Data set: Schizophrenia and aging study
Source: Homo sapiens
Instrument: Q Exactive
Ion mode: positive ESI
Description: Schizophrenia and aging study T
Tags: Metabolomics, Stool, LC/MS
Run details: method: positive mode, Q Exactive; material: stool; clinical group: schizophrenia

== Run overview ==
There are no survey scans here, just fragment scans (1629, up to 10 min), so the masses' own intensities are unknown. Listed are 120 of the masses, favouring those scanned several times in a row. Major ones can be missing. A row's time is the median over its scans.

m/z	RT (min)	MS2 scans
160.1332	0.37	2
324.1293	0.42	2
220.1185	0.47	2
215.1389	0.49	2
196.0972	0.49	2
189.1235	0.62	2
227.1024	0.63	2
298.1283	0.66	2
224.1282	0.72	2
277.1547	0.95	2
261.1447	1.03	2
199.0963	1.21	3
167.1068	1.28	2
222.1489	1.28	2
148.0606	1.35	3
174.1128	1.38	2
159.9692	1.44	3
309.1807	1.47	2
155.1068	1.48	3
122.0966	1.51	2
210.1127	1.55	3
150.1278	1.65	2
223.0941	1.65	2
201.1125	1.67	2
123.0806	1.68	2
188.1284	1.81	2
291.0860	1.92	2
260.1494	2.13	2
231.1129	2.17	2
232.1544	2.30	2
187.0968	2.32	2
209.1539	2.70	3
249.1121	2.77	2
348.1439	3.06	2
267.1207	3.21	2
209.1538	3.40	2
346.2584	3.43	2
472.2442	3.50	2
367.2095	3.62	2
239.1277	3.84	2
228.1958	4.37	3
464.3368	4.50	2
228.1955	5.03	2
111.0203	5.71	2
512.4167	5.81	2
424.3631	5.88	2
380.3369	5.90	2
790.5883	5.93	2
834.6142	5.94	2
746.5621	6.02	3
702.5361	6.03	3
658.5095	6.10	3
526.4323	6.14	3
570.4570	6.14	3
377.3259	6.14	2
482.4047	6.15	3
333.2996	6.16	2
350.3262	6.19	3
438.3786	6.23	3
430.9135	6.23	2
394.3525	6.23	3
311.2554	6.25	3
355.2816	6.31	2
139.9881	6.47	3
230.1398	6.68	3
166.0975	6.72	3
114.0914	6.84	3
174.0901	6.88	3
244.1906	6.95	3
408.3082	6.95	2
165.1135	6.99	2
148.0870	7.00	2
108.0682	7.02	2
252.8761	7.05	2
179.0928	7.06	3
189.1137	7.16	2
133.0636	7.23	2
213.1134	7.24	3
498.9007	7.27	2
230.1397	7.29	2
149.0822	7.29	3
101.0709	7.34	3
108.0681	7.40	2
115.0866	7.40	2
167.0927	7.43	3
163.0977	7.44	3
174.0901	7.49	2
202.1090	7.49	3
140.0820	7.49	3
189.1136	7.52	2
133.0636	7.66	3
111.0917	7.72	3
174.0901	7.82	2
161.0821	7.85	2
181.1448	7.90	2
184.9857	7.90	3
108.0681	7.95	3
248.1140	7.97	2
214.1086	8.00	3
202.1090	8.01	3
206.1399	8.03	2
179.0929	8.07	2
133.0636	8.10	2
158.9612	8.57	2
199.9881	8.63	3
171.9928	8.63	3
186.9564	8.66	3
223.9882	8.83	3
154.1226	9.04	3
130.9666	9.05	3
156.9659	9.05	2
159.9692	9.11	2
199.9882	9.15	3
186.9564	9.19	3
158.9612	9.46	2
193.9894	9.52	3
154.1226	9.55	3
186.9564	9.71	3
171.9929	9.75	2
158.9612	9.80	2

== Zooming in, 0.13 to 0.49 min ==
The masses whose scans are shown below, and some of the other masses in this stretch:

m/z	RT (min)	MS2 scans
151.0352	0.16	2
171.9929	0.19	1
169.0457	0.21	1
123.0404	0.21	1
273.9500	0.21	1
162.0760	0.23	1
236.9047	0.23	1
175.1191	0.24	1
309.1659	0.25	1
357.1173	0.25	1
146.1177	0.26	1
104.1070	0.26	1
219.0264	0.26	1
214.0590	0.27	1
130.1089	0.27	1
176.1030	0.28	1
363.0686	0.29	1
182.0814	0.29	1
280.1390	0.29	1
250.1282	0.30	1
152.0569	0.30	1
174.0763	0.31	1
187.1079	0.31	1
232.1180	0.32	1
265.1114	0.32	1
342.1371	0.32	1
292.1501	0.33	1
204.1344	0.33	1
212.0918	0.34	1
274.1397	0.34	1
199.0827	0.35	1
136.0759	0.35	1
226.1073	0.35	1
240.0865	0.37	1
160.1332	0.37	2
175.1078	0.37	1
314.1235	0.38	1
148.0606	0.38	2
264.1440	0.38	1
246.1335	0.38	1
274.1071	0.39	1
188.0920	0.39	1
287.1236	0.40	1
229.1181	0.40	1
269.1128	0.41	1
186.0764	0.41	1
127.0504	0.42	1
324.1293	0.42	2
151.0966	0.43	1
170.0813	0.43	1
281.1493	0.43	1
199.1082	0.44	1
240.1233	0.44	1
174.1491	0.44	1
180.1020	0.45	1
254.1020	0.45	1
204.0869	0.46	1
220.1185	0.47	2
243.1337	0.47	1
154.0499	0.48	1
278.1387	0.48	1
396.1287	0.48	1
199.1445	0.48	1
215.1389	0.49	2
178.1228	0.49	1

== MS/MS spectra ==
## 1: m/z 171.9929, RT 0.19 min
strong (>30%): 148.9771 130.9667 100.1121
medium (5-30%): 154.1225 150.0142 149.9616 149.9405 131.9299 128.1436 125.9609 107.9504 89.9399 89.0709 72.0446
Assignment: Likely inorganic or metal-containing ion. (p = 0.80)

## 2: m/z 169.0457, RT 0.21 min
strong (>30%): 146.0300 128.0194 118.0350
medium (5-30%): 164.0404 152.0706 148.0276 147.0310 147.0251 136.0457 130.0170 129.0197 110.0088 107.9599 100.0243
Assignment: Reads as magnesium adduct ion (MgC5H9N2O3+). A better scan would help confirm this. (p = 0.91)

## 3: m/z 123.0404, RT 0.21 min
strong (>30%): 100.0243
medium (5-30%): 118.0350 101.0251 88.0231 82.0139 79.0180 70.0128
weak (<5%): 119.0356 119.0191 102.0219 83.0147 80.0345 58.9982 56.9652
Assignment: Reads as magnesium adduct ion (MgC4H7N2O+). (p = 0.60)

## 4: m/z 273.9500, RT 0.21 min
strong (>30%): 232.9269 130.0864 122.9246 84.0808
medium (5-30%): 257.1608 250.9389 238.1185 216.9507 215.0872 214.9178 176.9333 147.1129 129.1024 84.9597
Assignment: Likely inorganic or metal-containing ion. A better scan would help confirm this. (p = 0.78)

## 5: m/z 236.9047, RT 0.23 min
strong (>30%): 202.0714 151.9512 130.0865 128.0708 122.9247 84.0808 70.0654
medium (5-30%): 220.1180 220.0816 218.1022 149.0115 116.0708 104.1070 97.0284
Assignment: No annotation.

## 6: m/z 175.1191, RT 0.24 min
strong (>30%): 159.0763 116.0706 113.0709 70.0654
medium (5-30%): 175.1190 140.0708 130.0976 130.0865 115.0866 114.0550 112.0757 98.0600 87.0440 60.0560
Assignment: Mass differences fit CH3NO to 130.0976. [M+H]+ of C6H14N4O2, probably Arginine, NC(N)=NCCCC(N)C(=O)O. (p = 0.90). Likely class: Carboxylic acids and derivatives.
Ranked candidates for C6H14N4O2 [M+H]+:
Arginine, NC(N)=NCCCC(N)C(=O)O (0.90)
other (0.10)

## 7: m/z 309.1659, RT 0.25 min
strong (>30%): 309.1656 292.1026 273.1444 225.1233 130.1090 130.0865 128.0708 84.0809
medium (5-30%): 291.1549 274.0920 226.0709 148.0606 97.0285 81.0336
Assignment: Mass differences fit H2O to 291.1549, 2 H2O to 273.1444. [M+H]+ of C12H24N2O7; best candidate, uncertain: fructosyl-lysine, NC(CCCCNCC(=O)C(O)C(O)C(O)CO)C(=O)O. (p = 0.66).
Ranked candidates for C12H24N2O7 [M+H]+:
fructosyl-lysine, NC(CCCCNCC(=O)C(O)C(O)C(O)CO)C(=O)O (0.66)
NCCCCC(NCC(=O)C(O)C(O)C(O)CO)C(=O)O (0.07)
other (0.27)

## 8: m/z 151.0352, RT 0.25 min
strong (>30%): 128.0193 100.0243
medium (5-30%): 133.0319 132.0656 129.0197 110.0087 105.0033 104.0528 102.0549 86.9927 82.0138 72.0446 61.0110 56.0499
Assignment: Reads as magnesium adduct ion (MgC5H7N2O2+). A better scan would help confirm this. (p = 0.77)

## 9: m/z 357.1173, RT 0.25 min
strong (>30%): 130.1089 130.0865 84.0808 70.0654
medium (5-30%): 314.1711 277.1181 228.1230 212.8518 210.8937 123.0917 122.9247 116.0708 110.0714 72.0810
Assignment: Fragments with one fitting formula: 130.0865 C6H12NO2+, 116.0708 C5H10NO2+, 110.0714 C5H8N3+, 84.0808 C5H10N+, 70.0654 C4H8N+. Possible markers: 110.0714 (histidine immonium), 84.0808 (lysine or pipecolate immonium), 70.0654 (proline immonium).

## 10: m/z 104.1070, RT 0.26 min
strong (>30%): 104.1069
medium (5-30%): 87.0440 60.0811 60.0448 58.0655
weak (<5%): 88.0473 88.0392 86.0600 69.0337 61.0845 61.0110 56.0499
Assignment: Best structure, with high confidence: Choline, C[N+](C)(C)CCO (C5H14NO, [M]+). (p = 0.94). Likely class: Organonitrogen compounds.
Ranked candidates for C5H14NO [M]+:
Choline, C[N+](C)(C)CCO (0.94)
other (0.06)

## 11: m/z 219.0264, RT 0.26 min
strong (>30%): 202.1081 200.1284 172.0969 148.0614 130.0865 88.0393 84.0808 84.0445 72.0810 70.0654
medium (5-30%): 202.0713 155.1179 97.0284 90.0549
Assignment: Fragments with one fitting formula: 97.0284 C5H5O2+, 90.0549 C3H8NO2+, 88.0393 C3H6NO2+, 84.0445 C4H6NO+, 70.0654 C4H8N+. Possible markers: 84.0445 (glutamate or glutamine fragment), 70.0654 (proline immonium).

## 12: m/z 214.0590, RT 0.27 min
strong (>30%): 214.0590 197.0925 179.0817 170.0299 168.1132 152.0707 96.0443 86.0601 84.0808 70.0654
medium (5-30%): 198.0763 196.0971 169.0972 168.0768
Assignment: The ion is C6H13KN3O3+. This ion alone may not settle the call.

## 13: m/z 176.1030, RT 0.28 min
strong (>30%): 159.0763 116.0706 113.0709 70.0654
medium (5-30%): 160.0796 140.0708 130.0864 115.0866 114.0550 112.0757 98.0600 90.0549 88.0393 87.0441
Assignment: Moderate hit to Citrulline, NC(=O)NCCCC(N)C(=O)O; C6H13N3O3 as [M+H]+. The formula is firmer than the structure. Belongs to Organic acids and derivatives / Carboxylic acids and derivatives.

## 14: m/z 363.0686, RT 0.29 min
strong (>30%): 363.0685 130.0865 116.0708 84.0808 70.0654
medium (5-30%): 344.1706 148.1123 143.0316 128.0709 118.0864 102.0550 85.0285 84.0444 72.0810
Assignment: Fragments with one fitting formula: 130.0865 C6H12NO2+, 118.0864 C5H12NO2+, 116.0708 C5H10NO2+, 84.0808 C5H10N+, 70.0654 C4H8N+. Possible markers: 84.0808 (lysine or pipecolate immonium), 70.0654 (proline immonium). Tentative formulas, best first: C13H19N2O6S2+ 0.23.

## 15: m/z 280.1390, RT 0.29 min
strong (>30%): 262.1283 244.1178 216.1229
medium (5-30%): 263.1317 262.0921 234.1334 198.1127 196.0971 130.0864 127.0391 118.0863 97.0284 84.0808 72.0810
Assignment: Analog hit: a known compound | CC(C)(C)C(N)C(=O)OCC(=O)C(O)C(O)C(O)CO | [M+H]+ | delta -14.0157 | -CH2. (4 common, 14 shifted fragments) Formula C11H21NO7, [M+H]+. The link is tentative.

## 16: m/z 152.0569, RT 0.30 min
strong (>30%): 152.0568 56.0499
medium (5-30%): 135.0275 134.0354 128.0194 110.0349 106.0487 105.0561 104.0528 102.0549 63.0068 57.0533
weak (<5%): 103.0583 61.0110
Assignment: The ion is C5H6N5O+.

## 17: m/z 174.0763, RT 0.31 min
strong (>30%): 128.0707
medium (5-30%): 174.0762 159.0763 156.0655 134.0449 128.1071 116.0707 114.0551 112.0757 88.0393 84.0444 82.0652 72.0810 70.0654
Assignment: The ion is C7H12NO4+. (p = 1.00) Likely class: Carboxylic acids and derivatives.

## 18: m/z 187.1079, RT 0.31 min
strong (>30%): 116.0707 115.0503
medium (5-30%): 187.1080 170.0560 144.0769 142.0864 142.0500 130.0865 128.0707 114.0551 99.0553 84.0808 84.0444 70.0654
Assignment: Likely formula C8H14N2O3 ([M+H]+, ion C8H15N2O3+). (p = 0.95). Likely class: Carboxylic acids and derivatives.
Ranked candidates for C8H14N2O3 [M+H]+:
Alanyl-proline, CC(N)C(=O)N1CCCC1C(=O)O (0.47)
1-[2-(methylamino)acetyl]pyrrolidine-2-carboxylic acid, CNCC(=O)N1CCCC1C(=O)O (0.04)
other (0.49)

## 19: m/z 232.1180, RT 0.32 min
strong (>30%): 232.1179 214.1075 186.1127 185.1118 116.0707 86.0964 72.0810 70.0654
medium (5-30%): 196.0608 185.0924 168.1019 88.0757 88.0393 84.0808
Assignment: Mass differences fit H2O to 214.1075, CH2O2 to 186.1127, CH2O2 + H2O to 168.1019, C6H10O5 to 70.0654. The ion is C10H18NO5+. (p = 0.98) Likely class: Carboxylic acids and derivatives. A better scan would help confirm this.

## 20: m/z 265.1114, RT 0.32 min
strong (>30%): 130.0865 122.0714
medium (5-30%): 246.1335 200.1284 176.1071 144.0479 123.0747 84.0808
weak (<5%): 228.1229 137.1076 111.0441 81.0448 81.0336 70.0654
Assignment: The ion is C12H17N4OS+. (p = 1.00) Likely class: Diazines.

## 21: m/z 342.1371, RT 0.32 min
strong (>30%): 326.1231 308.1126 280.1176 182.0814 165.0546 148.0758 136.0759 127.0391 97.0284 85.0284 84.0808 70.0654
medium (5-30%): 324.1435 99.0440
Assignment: Fragments with one fitting formula: 127.0391 C6H7O3+, 97.0284 C5H5O2+, 85.0284 C4H5O2+, 84.0808 C5H10N+, 70.0654 C4H8N+. Possible markers: 84.0808 (lysine or pipecolate immonium), 70.0654 (proline immonium).

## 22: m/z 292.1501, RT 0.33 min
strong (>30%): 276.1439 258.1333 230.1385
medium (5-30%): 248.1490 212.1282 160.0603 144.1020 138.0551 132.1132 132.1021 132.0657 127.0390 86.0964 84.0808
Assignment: Best ion formula, uncertain: C11H22N3O6+. This ion alone may not settle the call.

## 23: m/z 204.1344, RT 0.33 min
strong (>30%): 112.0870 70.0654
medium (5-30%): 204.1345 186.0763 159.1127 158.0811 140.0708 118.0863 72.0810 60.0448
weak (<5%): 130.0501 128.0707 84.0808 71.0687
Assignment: Elutes with scan 18, and the two masses fit one molecule, C8H14N2O3, as [M+H]+ there and [M+NH4]+ here. So this ion is probably C8H18N3O3+.

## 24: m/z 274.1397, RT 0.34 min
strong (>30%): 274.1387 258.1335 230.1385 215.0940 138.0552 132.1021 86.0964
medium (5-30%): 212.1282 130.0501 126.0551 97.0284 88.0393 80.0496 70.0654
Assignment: Best ion formula, uncertain: C11H20N3O5+. (p = 0.80)

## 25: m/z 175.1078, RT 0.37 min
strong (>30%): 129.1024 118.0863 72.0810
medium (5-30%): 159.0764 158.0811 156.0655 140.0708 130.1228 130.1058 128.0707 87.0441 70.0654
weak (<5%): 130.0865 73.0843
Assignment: Level 3: C7H14N2O3 | [M+H]+ | Gly-Val or isomer | O=C(CN)NC(C(=O)O)C(C)C. (Organic acids and derivatives / Carboxylic acids and derivatives)

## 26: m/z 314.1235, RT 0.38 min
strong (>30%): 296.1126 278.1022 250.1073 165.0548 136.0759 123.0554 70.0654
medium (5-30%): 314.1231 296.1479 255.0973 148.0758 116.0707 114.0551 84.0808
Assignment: Likely formula C14H19NO7 ([M+H]+, ion C14H20NO7+). (p = 0.95). Likely class: Carboxylic acids and derivatives.
Ranked candidates for C14H19NO7 [M+H]+:
O=C(O)C(Cc1ccc(O)cc1)NCC1(O)OCC(O)C1O (in silico) (0.13)
O=C(O)C(Cc1ccc(O)cc1)NCC(=O)C(O)C(O)CO (in silico) (0.06)
other (0.81)

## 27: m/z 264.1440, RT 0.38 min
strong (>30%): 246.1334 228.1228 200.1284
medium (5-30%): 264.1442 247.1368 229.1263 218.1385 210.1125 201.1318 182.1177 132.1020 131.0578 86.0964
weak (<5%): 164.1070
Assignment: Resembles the [M+H]+ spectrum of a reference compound (CC(C)CC(NC(C=O)C(O)C(O)C(O)CO)C(=O)O, m/z 294.1547); the precursor differs by -CH2O. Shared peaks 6, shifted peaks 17. That gives C11H21NO6 ([M+H]+). The scaffold is a hypothesis.

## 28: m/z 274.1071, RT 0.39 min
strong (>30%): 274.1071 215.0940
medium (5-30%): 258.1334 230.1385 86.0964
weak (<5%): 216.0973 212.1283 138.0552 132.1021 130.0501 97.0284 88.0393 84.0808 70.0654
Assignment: Best ion formula, uncertain: C15H16NO4+. A better scan would help confirm this. (p = 0.69)

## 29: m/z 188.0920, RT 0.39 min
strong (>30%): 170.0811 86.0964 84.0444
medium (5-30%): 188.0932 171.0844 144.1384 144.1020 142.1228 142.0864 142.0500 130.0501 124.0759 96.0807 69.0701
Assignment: The ion is C8H14NO4+. (p = 0.98) Likely class: Carboxylic acids and derivatives.

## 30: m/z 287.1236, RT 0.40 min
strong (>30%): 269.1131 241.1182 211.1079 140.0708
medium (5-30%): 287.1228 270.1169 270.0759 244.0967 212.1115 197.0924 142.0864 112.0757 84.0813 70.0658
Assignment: Likely formula C12H18N2O6 ([M+H]+, ion C12H19N2O6+). (p = 0.81)

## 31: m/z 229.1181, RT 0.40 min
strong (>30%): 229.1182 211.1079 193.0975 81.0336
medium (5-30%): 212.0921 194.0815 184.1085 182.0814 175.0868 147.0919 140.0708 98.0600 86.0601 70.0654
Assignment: The ion is C10H17N2O4+. (p = 0.97)

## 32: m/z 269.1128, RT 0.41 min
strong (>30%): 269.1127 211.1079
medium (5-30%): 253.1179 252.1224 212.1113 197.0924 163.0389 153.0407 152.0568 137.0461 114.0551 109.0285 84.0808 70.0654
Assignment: Elutes with scan 30, and together they fit one molecule, C12H18N2O6, as [M+H]+ there and [M+H-H2O]+ here. From this scan alone: Likely Ser-Tyr, NC(CO)C(=O)NC(Cc1ccc(O)cc1)C(=O)O or a close isomer (C12H16N2O5, [M+H]+). (p = 0.79). Likely class: Carboxylic acids and derivatives.
Ranked candidates for C12H16N2O5 [M+H]+:
Ser-Tyr, NC(CO)C(=O)NC(Cc1ccc(O)cc1)C(=O)O (0.33)
other (0.67)

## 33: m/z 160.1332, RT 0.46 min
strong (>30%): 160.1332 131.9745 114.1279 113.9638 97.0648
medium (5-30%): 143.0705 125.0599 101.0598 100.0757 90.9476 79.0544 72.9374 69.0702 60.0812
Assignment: Mass differences fit CH2O2 to 114.1279, C3H9N to 101.0598, C3H9NO2 to 69.0702. The ion is C8H18NO2+.

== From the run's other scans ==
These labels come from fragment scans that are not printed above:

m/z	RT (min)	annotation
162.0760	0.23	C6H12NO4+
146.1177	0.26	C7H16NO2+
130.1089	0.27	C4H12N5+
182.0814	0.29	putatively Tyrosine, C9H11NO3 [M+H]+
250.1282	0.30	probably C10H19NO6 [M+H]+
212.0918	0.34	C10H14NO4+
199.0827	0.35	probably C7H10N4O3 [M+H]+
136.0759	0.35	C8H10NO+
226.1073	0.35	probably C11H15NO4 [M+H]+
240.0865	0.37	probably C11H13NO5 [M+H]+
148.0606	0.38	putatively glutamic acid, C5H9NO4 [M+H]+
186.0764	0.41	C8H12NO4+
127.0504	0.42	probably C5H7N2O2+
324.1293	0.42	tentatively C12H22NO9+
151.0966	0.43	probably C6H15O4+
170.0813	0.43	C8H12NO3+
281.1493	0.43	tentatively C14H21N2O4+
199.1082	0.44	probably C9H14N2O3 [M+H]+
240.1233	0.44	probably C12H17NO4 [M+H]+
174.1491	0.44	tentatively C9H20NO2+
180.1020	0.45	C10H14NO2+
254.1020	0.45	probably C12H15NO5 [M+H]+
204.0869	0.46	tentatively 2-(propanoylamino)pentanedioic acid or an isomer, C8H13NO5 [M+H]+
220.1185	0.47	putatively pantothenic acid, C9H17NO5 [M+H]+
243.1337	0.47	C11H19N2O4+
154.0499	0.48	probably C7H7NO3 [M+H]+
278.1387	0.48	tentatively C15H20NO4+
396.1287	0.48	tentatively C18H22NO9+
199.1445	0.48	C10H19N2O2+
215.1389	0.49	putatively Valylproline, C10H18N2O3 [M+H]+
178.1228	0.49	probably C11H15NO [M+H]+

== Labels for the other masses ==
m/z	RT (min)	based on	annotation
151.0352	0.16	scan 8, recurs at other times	probably a magnesium adduct ion (perhaps background, or a peak's tail)
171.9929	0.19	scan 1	probably an inorganic or metal-containing ion
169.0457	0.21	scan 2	probably a magnesium adduct ion
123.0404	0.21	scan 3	probably a magnesium adduct ion
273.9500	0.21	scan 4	probably an inorganic or metal-containing ion
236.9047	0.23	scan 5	unknown
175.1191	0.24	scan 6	likely Arginine, C6H14N4O2 [M+H]+
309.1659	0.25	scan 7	tentatively fructosyl-lysine, C12H24N2O7 [M+H]+
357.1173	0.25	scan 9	unknown
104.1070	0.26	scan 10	Choline, C5H14NO [M]+
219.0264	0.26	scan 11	unknown
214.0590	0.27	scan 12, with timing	probably [M+K]+ of the molecule that gives 176.1030 (tentatively Citrulline or an isomer)
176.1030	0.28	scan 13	tentatively Citrulline or an isomer, C6H13N3O3 [M+H]+
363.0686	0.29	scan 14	unknown
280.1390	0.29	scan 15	probably C11H21NO7 [M+H]+
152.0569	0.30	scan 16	probably C5H6N5O+
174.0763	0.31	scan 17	C7H12NO4+
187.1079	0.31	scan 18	probably C8H14N2O3 [M+H]+
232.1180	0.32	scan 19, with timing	probably [M+H-H2O]+ of the molecule that gives 250.1282 (C10H19NO6)
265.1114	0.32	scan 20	C12H17N4OS+
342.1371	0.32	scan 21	unknown
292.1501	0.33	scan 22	tentatively C11H22N3O6+
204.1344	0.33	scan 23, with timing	probably [M+NH4]+ of the molecule that gives 187.1079 (C8H14N2O3)
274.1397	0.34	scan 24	tentatively C11H20N3O5+
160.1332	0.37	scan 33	probably C8H18NO2+
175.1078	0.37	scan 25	tentatively Gly-Val or an isomer, C7H14N2O3 [M+H]+
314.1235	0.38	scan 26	probably C14H19NO7 [M+H]+
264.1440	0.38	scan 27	probably C11H21NO6 [M+H]+
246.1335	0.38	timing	probably [M+H-H2O]+ of the molecule that gives 264.1440 (C11H21NO6)
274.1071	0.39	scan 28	tentatively C15H16NO4+
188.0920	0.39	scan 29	C8H14NO4+
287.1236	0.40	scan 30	probably C12H18N2O6 [M+H]+
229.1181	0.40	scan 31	C10H17N2O4+
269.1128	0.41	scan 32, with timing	likely Ser-Tyr or an isomer, C12H16N2O5 [M+H]+, though it may just be [M+H-H2O]+ of the molecule that gives 287.1236 (C12H18N2O6)

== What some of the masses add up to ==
- At 0.28 min, 2 masses probably come from one molecule, tentatively Citrulline or an isomer (C6H13N3O3): 176.1030 [M+H]+ and 214.0590 [M+K]+.
- At 0.30 min, 2 masses probably come from one molecule, C10H19NO6: 250.1282 [M+H]+ and 232.1180 [M+H-H2O]+.
- At 0.31 min, 2 masses probably come from one molecule, C8H14N2O3: 187.1079 [M+H]+ and 204.1344 [M+NH4]+.
- At 0.38 min, 2 masses probably come from one molecule, C11H21NO6: 264.1440 [M+H]+ and 246.1335 [M+H-H2O]+.